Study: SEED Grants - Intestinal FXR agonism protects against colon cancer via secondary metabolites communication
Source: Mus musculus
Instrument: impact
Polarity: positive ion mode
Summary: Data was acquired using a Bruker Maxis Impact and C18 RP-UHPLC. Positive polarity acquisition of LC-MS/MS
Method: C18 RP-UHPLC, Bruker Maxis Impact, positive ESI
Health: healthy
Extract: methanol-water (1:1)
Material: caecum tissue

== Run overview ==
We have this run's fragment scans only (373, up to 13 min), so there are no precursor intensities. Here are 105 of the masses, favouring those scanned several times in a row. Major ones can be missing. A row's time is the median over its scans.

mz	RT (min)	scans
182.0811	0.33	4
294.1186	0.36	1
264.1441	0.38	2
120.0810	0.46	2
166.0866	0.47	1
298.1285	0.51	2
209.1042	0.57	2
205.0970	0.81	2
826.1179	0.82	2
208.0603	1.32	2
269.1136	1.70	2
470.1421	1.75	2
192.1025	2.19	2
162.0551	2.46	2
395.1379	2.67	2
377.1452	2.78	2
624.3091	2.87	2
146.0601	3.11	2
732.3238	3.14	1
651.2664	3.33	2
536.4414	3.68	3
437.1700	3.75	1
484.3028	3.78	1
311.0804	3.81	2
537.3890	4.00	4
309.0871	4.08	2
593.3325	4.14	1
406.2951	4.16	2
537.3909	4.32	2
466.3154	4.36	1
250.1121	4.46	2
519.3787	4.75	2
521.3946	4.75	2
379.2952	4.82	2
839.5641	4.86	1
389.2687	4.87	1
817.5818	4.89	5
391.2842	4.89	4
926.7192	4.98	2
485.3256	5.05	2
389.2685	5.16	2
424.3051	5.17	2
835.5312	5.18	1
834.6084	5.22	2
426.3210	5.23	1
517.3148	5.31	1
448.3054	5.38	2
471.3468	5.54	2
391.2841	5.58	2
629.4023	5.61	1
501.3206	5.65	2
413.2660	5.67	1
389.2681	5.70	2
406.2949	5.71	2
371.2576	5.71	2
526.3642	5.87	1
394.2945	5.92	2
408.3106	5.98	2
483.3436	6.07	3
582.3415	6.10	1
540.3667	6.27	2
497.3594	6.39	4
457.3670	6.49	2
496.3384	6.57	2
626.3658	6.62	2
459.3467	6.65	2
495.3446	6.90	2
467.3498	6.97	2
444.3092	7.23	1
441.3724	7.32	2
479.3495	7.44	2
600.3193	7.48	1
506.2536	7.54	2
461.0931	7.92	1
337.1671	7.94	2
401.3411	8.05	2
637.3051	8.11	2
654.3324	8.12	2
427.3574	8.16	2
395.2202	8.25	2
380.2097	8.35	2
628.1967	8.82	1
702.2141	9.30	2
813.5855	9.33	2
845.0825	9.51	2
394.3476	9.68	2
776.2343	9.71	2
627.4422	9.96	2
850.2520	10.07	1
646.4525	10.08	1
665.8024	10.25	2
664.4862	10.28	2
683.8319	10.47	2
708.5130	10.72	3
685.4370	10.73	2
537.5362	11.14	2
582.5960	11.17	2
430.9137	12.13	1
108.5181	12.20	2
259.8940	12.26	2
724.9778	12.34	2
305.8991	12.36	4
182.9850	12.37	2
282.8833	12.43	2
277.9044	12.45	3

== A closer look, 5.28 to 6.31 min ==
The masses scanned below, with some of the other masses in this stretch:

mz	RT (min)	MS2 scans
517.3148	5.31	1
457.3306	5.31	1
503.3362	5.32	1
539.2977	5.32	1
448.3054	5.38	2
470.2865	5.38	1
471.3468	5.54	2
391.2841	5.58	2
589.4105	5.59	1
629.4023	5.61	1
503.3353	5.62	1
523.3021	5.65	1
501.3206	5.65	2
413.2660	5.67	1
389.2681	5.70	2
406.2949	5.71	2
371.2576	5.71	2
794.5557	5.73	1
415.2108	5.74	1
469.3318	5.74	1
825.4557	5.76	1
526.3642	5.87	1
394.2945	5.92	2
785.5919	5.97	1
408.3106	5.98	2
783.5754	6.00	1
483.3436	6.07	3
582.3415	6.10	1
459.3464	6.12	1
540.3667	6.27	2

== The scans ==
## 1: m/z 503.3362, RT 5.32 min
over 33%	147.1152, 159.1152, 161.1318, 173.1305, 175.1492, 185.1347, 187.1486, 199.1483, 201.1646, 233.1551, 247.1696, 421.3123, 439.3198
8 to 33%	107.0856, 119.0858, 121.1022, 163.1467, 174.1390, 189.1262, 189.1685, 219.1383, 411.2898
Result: Composition C30H47O6+; not identified further. This scan alone may not settle the call.

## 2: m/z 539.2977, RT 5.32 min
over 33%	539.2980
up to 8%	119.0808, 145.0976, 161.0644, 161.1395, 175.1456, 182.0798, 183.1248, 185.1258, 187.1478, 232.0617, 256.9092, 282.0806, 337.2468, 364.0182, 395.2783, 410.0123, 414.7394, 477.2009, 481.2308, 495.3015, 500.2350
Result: Composition C30H44NaO7+; not identified further. Another ion of the same compound would help confirm this.

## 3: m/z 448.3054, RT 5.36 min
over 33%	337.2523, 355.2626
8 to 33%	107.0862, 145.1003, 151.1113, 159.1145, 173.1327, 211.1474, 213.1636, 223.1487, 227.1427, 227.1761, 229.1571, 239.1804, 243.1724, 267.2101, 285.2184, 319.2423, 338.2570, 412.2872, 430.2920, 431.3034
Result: Composition C26H42NO5+; not identified further.
Peak formulas, by exact mass:
  355.2626 C24H35O2+ (loss of C2H7NO3)
  337.2523 C24H33O+
  319.2423 C24H31+
  267.2101 C20H27+
  239.1804 C18H23+
  227.1427 C16H19O+
  223.1487 C17H19+
  213.1636 C16H21+
  211.1474 C16H19+
  173.1327 C13H17+
  151.1113 C10H15O+
  145.1003 C11H13+
  107.0862 C8H11+

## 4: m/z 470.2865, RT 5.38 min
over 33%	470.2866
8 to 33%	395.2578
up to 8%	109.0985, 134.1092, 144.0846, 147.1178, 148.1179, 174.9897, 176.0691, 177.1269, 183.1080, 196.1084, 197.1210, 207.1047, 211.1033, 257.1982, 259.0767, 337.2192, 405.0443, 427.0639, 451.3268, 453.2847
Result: Composition C26H41NNaO5+; not identified further. Another ion of the same compound would help confirm this.

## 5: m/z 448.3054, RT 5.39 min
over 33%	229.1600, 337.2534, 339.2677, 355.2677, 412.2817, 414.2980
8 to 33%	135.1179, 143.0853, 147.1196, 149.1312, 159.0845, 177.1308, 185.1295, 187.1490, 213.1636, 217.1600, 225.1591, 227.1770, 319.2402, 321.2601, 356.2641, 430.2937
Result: Composition C26H42NO5+; not identified further.

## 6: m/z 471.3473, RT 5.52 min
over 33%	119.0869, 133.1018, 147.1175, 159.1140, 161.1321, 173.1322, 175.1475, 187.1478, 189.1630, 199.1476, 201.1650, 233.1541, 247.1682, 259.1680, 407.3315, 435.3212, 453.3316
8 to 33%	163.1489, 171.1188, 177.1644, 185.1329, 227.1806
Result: Likely formula C30H46O4 ([M+H]+, ion C30H47O4+).
Peak formulas, by exact mass:
  407.3315 C29H43O+ (loss of CH2O2 + H2O)
  259.1680 C17H23O2+
  247.1682 C16H23O2+
  233.1541 C15H21O2+
  199.1476 C15H19+
  189.1630 C14H21+
  187.1478 C14H19+
  185.1329 C14H17+
  177.1644 C13H21+
  175.1475 C13H19+
  173.1322 C13H17+
  163.1489 C12H19+
  161.1321 C12H17+
  147.1175 C11H15+
  133.1018 C10H13+

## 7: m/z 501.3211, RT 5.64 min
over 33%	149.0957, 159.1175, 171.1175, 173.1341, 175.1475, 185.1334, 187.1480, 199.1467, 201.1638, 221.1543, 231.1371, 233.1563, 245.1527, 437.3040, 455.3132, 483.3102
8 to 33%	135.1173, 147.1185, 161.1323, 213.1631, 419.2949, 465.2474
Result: Composition C30H45O6+; not identified further.
Peak formulas, by exact mass:
  483.3102 C30H43O5+ (loss of H2O)
  437.3040 C29H41O3+ (loss of CH2O2 + H2O)
  419.2949 C29H39O2+
  245.1527 C16H21O2+
  231.1371 C15H19O2+
  221.1543 C14H21O2+
  213.1631 C16H21+
  201.1638 C15H21+
  187.1480 C14H19+
  185.1334 C14H17+
  175.1475 C13H19+
  171.1175 C13H15+
  161.1323 C12H17+
  159.1175 C12H15+
  149.0957 C10H13O+
  135.1173 C10H15+

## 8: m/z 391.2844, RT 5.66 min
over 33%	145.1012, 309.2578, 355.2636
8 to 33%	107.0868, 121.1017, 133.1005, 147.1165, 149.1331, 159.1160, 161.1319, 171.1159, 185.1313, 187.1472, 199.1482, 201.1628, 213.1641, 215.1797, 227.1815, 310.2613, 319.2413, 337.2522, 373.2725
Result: Level 2: 12-Ketolithocholic acid | C24H38O4 | [M+H]+ | CC(CCC(=O)O)C1CCC2C3CCC4CC(O)CCC4(C)C3CC(=O)C12C Stereochemistry is not determined.
Peak formulas, by exact mass:
  373.2725 C24H37O3+ (loss of H2O)
  355.2636 C24H35O2+ (loss of 2 H2O)
  337.2522 C24H33O+ (loss of 3 H2O)
  319.2413 C24H31+
  309.2578 C23H33+
  215.1797 C16H23+
  213.1641 C16H21+
  201.1628 C15H21+
  199.1482 C15H19+
  187.1472 C14H19+
  171.1159 C13H15+
  161.1319 C12H17+
  159.1160 C12H15+
  149.1331 C11H17+
  147.1165 C11H15+
  145.1012 C11H13+
  133.1005 C10H13+
  121.1017 C9H13+

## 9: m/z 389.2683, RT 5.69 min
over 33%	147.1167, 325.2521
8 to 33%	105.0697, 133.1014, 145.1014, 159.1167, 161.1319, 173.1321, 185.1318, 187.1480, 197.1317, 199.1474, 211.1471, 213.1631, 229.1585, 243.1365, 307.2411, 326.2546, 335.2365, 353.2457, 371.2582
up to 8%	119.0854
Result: Composition C24H37O4+; not identified further.
Peak formulas, by exact mass:
  371.2582 C24H35O3+ (loss of H2O)
  335.2365 C24H31O+ (loss of 3 H2O)
  325.2521 C23H33O+ (loss of CH2O2 + H2O)
  307.2411 C23H31+
  229.1585 C16H21O+
  213.1631 C16H21+
  211.1471 C16H19+
  199.1474 C15H19+
  197.1317 C15H17+
  187.1480 C14H19+
  185.1318 C14H17+
  173.1321 C13H17+
  161.1319 C12H17+
  159.1167 C12H15+
  147.1167 C11H15+
  145.1014 C11H13+
  133.1014 C10H13+
  119.0854 C9H11+
  105.0697 C8H9+

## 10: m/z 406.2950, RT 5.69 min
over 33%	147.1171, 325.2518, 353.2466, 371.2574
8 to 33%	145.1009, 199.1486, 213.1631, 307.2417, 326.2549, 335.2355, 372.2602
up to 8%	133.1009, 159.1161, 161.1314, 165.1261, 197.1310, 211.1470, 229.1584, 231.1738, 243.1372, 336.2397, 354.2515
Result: Likely formula C24H36O4 ([M+NH4]+, ion C24H40NO4+).
Candidates for C24H36O4 [M+NH4]+, with the chance of each:
  3,12-Diketocholanic acid, CC(CCC(=O)O)C1CCC2C3CCC4CC(=O)CCC4(C)C3CC(=O)C12C 0.45
  3,7-Diketocholanic acid, CC(CCC(=O)O)C1CCC2C3C(=O)CC4CC(=O)CCC4(C)C3CCC12C 0.07
  none of these 0.48
Peak formulas, by exact mass:
  371.2574 C24H35O3+ (loss of H2O + NH3)
  353.2466 C24H33O2+ (loss of 2 H2O + NH3)
  335.2355 C24H31O+
  325.2518 C23H33O+
  307.2417 C23H31+
  231.1738 C16H23O+
  229.1584 C16H21O+
  213.1631 C16H21+
  199.1486 C15H19+
  159.1161 C12H15+
  147.1171 C11H15+
  145.1009 C11H13+
  133.1009 C10H13+

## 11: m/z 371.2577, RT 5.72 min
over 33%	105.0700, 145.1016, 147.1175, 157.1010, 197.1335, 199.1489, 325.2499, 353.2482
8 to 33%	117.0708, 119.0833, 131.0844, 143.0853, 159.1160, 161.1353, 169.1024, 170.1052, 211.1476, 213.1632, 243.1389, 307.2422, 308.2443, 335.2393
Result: Elutes with scan 10, and together they fit one molecule, C24H36O4, as [M+NH4]+ there and [M+H-H2O]+ here. So this ion is probably C24H35O3+.
Candidates for C24H34O3 [M+H]+, with the chance of each:
  CC(CCC(=O)O)C1CCC2C3C=CC4C=CCCC4(C)C3CC(=O)C12C (in silico) 0.10
  3-Oxo-5beta-chola-8(14),11-dien-24-oic Acid, CC(CCC(=O)O)C1CCC2=C3CCC4CC(=O)CCC4(C)C3C=CC21C 0.04
  none of these 0.86
Peak formulas, by exact mass:
  353.2482 C24H33O2+ (loss of H2O)
  307.2422 C23H31+ (loss of CH2O2 + H2O)
  243.1389 C16H19O2+
  213.1632 C16H21+
  211.1476 C16H19+
  199.1489 C15H19+
  159.1160 C12H15+
  157.1010 C12H13+
  147.1175 C11H15+
  145.1016 C11H13+
  143.0853 C11H11+
  117.0708 C9H9+
  105.0700 C8H9+

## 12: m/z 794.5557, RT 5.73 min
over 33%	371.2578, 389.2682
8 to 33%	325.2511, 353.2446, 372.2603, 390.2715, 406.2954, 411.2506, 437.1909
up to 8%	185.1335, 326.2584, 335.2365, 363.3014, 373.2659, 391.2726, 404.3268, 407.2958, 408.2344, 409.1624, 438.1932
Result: Likely formula C24H36O4 ([2M+NH4]+, ion C48H76NO8+). Another ion of the same compound would help confirm this.
Peak formulas, by exact mass:
  406.2954 C24H40NO4+
  389.2682 C24H37O4+
  371.2578 C24H35O3+
  325.2511 C23H33O+

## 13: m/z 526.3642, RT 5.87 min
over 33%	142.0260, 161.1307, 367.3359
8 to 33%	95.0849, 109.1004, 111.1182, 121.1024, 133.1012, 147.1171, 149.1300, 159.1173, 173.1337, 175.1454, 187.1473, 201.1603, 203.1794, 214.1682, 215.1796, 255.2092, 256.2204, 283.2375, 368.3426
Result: Likely formula C29H52NO5P ([M+H]+, ion C29H53NO5P+). This scan alone may not settle the call.
Peak formulas, by exact mass:
  367.3359 C27H43+
  215.1796 C16H23+
  203.1794 C15H23+
  187.1473 C14H19+
  159.1173 C12H15+
  147.1171 C11H15+
  142.0260 C2H9NO4P+
  133.1012 C10H13+
  109.1004 C8H13+
  95.0849 C7H11+

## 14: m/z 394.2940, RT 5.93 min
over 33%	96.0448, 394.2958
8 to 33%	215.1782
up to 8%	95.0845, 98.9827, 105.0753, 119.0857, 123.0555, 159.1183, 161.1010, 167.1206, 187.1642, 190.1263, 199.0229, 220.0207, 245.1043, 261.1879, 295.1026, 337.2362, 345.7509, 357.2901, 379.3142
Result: Best ion formula, uncertain: C23H40NO4+. This scan alone may not settle the call.
Peak formulas, by exact mass:
  394.2958 C23H40NO4+ (precursor)
  337.2362 C20H33O4+ (loss of C3H7N)
  119.0857 C9H11+
  96.0448 C5H6NO+

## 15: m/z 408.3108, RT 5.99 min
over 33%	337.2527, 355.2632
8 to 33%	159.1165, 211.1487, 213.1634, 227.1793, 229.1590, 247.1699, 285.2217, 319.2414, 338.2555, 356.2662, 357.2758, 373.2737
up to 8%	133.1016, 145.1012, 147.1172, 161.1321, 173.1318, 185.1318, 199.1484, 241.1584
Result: Tentatively 7alpha-hydroxy-3-oxo-5beta-cholan-24-oate, CC(CCC(=O)O)C1CCC2C3C(O)CC4CC(=O)CCC4(C)C3CCC12C or a related isomer (C24H38O4, [M+NH4]+).
Candidates for C24H38O4 [M+NH4]+, with the chance of each:
  7alpha-hydroxy-3-oxo-5beta-cholan-24-oate, CC(CCC(=O)O)C1CCC2C3C(O)CC4CC(=O)CCC4(C)C3CCC12C 0.41
  12alpha-hydroxy-3-oxo-5beta-cholan-24-oate, CC(CCC(=O)O)C1CCC2C3CCC4CC(=O)CCC4(C)C3CC(O)C12C 0.24
  3beta-Hydroxy-11-oxo-5beta-cholan-24-oic Acid, CC(CCC(=O)O)C1CCC2C3CCC4CC(O)CCC4(C)C3C(=O)CC12C 0.06
  CC(CCC(=O)O)C1CCC2C3CC(=O)C4CC(O)CCC4(C)C3CCC12C 0.05
  none of these 0.24
Peak formulas, by exact mass:
  373.2737 C24H37O3+ (loss of H2O + NH3)
  355.2632 C24H35O2+ (loss of 2 H2O + NH3)
  337.2527 C24H33O+
  319.2414 C24H31+
  247.1699 C16H23O2+
  213.1634 C16H21+
  211.1487 C16H19+
  199.1484 C15H19+
  185.1318 C14H17+
  173.1318 C13H17+
  161.1321 C12H17+
  159.1165 C12H15+
  147.1172 C11H15+
  145.1012 C11H13+
  133.1016 C10H13+

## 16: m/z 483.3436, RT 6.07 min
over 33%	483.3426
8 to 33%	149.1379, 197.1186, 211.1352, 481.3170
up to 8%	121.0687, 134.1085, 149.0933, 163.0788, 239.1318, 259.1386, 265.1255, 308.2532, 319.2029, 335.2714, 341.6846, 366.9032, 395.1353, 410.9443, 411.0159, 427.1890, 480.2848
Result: Best ion formula, uncertain: C29H48NaO4+. This scan alone may not settle the call.

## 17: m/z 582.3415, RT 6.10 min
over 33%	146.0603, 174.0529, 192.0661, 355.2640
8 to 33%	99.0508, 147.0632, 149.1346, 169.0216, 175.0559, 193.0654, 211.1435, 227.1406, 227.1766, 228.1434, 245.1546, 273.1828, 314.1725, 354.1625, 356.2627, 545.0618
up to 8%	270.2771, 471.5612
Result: Likely formula C34H47NO7 ([M+H]+, ion C34H48NO7+). This scan alone may not settle the call.
Candidates for C34H47NO7 [M+H]+, with the chance of each:
  CC(CCC(=O)O)C1CCC2C3C(O)CC4CC(OC(=O)CC5C(=O)Nc6ccccc65)CCC4(C)C3CC(O)C12C (in silico) 0.15
  none of these 0.85
Peak formulas, by exact mass:
  355.2640 C24H35O2+
  245.1546 C16H21O2+
  193.0654 C14H9O+
  192.0661 C10H10NO3+
  146.0603 C9H8NO+

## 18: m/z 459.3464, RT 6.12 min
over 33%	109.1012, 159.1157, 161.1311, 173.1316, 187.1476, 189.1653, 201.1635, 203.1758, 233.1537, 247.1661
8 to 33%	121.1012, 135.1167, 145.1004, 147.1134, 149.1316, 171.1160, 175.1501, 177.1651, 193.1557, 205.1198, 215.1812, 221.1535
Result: Likely formula C29H46O4 ([M+H]+, ion C29H47O4+).

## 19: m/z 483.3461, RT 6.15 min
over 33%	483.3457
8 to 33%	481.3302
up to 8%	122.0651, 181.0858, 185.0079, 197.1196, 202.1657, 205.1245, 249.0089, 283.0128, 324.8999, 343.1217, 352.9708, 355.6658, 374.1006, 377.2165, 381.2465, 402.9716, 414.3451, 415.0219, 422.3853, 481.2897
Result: Best ion formula, uncertain: C29H48NaO4+. This scan alone may not settle the call.

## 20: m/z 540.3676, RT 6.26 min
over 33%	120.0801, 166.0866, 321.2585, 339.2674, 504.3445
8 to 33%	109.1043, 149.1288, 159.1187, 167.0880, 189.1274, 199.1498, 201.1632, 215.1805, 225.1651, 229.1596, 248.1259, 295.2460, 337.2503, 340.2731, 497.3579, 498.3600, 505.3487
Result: [M+H]+ of C33H49NO5; probably Phe-DCA, CC(CCC(=O)NC(Cc1ccccc1)C(=O)O)C1CCC2C3CCC4CC(O)CCC4(C)C3CC(O)C12C or a near isomer. Class: Steroids and steroid derivatives. This scan alone may not settle the call.
Candidates for C33H49NO5 [M+H]+, with the chance of each:
  Phe-DCA, CC(CCC(=O)NC(Cc1ccccc1)C(=O)O)C1CCC2C3CCC4CC(O)CCC4(C)C3CC(O)C12C 0.33
  Phenylalanine conjugated chenodeoxycholic acid, CC(CCC(=O)NC(Cc1ccccc1)C(=O)O)C1CCC2C3C(O)CC4CC(O)CCC4(C)C3CCC12C 0.08
  none of these 0.59
Peak formulas, by exact mass:
  498.3600 C31H48NO4+ (loss of C2H2O)
  339.2674 C24H35O+
  321.2585 C24H33+
  229.1596 C16H21O+
  201.1632 C15H21+
  189.1274 C13H17O+
  166.0866 C9H12NO2+
  120.0801 C8H10N+

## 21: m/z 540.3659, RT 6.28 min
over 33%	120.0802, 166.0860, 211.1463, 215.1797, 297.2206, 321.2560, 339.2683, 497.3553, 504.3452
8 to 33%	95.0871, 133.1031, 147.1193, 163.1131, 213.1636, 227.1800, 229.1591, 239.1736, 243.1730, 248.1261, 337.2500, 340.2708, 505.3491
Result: Tentatively Phe-DCA, CC(CCC(=O)NC(Cc1ccccc1)C(=O)O)C1CCC2C3CCC4CC(O)CCC4(C)C3CC(O)C12C (C33H49NO5, [M+H]+).
Candidates for C33H49NO5 [M+H]+, with the chance of each:
  Phe-DCA, CC(CCC(=O)NC(Cc1ccccc1)C(=O)O)C1CCC2C3CCC4CC(O)CCC4(C)C3CC(O)C12C 0.69
  Phenylalanine conjugated chenodeoxycholic acid, CC(CCC(=O)NC(Cc1ccccc1)C(=O)O)C1CCC2C3C(O)CC4CC(O)CCC4(C)C3CCC12C 0.04
  none of these 0.27
Peak formulas, by exact mass:
  504.3452 C33H46NO3+ (loss of 2 H2O)
  339.2683 C24H35O+
  297.2206 C21H29O+
  229.1591 C16H21O+
  227.1800 C17H23+
  215.1797 C16H23+
  213.1636 C16H21+
  166.0860 C9H12NO2+
  120.0802 C8H10N+

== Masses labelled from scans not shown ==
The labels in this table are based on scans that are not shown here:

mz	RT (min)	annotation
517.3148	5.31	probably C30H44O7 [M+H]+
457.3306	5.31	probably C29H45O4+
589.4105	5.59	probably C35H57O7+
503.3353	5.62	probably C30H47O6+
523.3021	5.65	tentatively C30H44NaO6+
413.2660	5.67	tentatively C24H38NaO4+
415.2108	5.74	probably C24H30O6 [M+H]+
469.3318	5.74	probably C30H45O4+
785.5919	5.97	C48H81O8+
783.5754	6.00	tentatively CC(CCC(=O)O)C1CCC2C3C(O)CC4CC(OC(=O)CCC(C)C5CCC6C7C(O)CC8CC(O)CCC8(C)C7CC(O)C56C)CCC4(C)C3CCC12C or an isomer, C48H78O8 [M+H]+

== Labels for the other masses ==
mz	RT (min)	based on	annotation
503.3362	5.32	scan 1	probably C30H47O6+
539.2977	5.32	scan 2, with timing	probably [M+Na]+ of the molecule that gives 517.3148 (C30H44O7)
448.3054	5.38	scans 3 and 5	C26H42NO5+
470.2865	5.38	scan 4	probably C26H41NNaO5+
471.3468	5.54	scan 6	probably C30H46O4 [M+H]+
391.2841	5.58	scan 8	putatively 12-Ketolithocholic acid, C24H38O4 [M+H]+
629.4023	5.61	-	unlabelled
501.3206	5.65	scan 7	C30H45O6+
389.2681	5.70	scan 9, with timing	probably [M+H]+ of the molecule that gives 406.2949 (C24H36O4)
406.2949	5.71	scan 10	probably C24H36O4 [M+NH4]+
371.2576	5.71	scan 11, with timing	probably [M+H-H2O]+ of the molecule that gives 406.2949 (C24H36O4)
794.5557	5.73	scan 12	probably C24H36O4 [2M+NH4]+
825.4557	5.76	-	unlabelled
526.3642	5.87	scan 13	probably C29H52NO5P [M+H]+
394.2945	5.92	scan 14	tentatively C23H40NO4+
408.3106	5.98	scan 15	tentatively 7alpha-hydroxy-3-oxo-5beta-cholan-24-oate or an isomer, C24H38O4 [M+NH4]+
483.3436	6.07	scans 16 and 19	tentatively C29H48NaO4+
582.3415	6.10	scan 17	probably C34H47NO7 [M+H]+
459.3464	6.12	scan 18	probably C29H46O4 [M+H]+
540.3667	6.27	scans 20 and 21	likely Phe-DCA or an isomer, C33H49NO5 [M+H]+

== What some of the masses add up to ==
- At 5.31 min, 2 masses probably come from one molecule, C30H44O7: 517.3148 [M+H]+ and 539.2977 [M+Na]+.
- At 5.71 min, 3 masses probably come from one molecule, C24H36O4: 406.2949 [M+NH4]+, 389.2681 [M+H]+ and 371.2576 [M+H-H2O]+.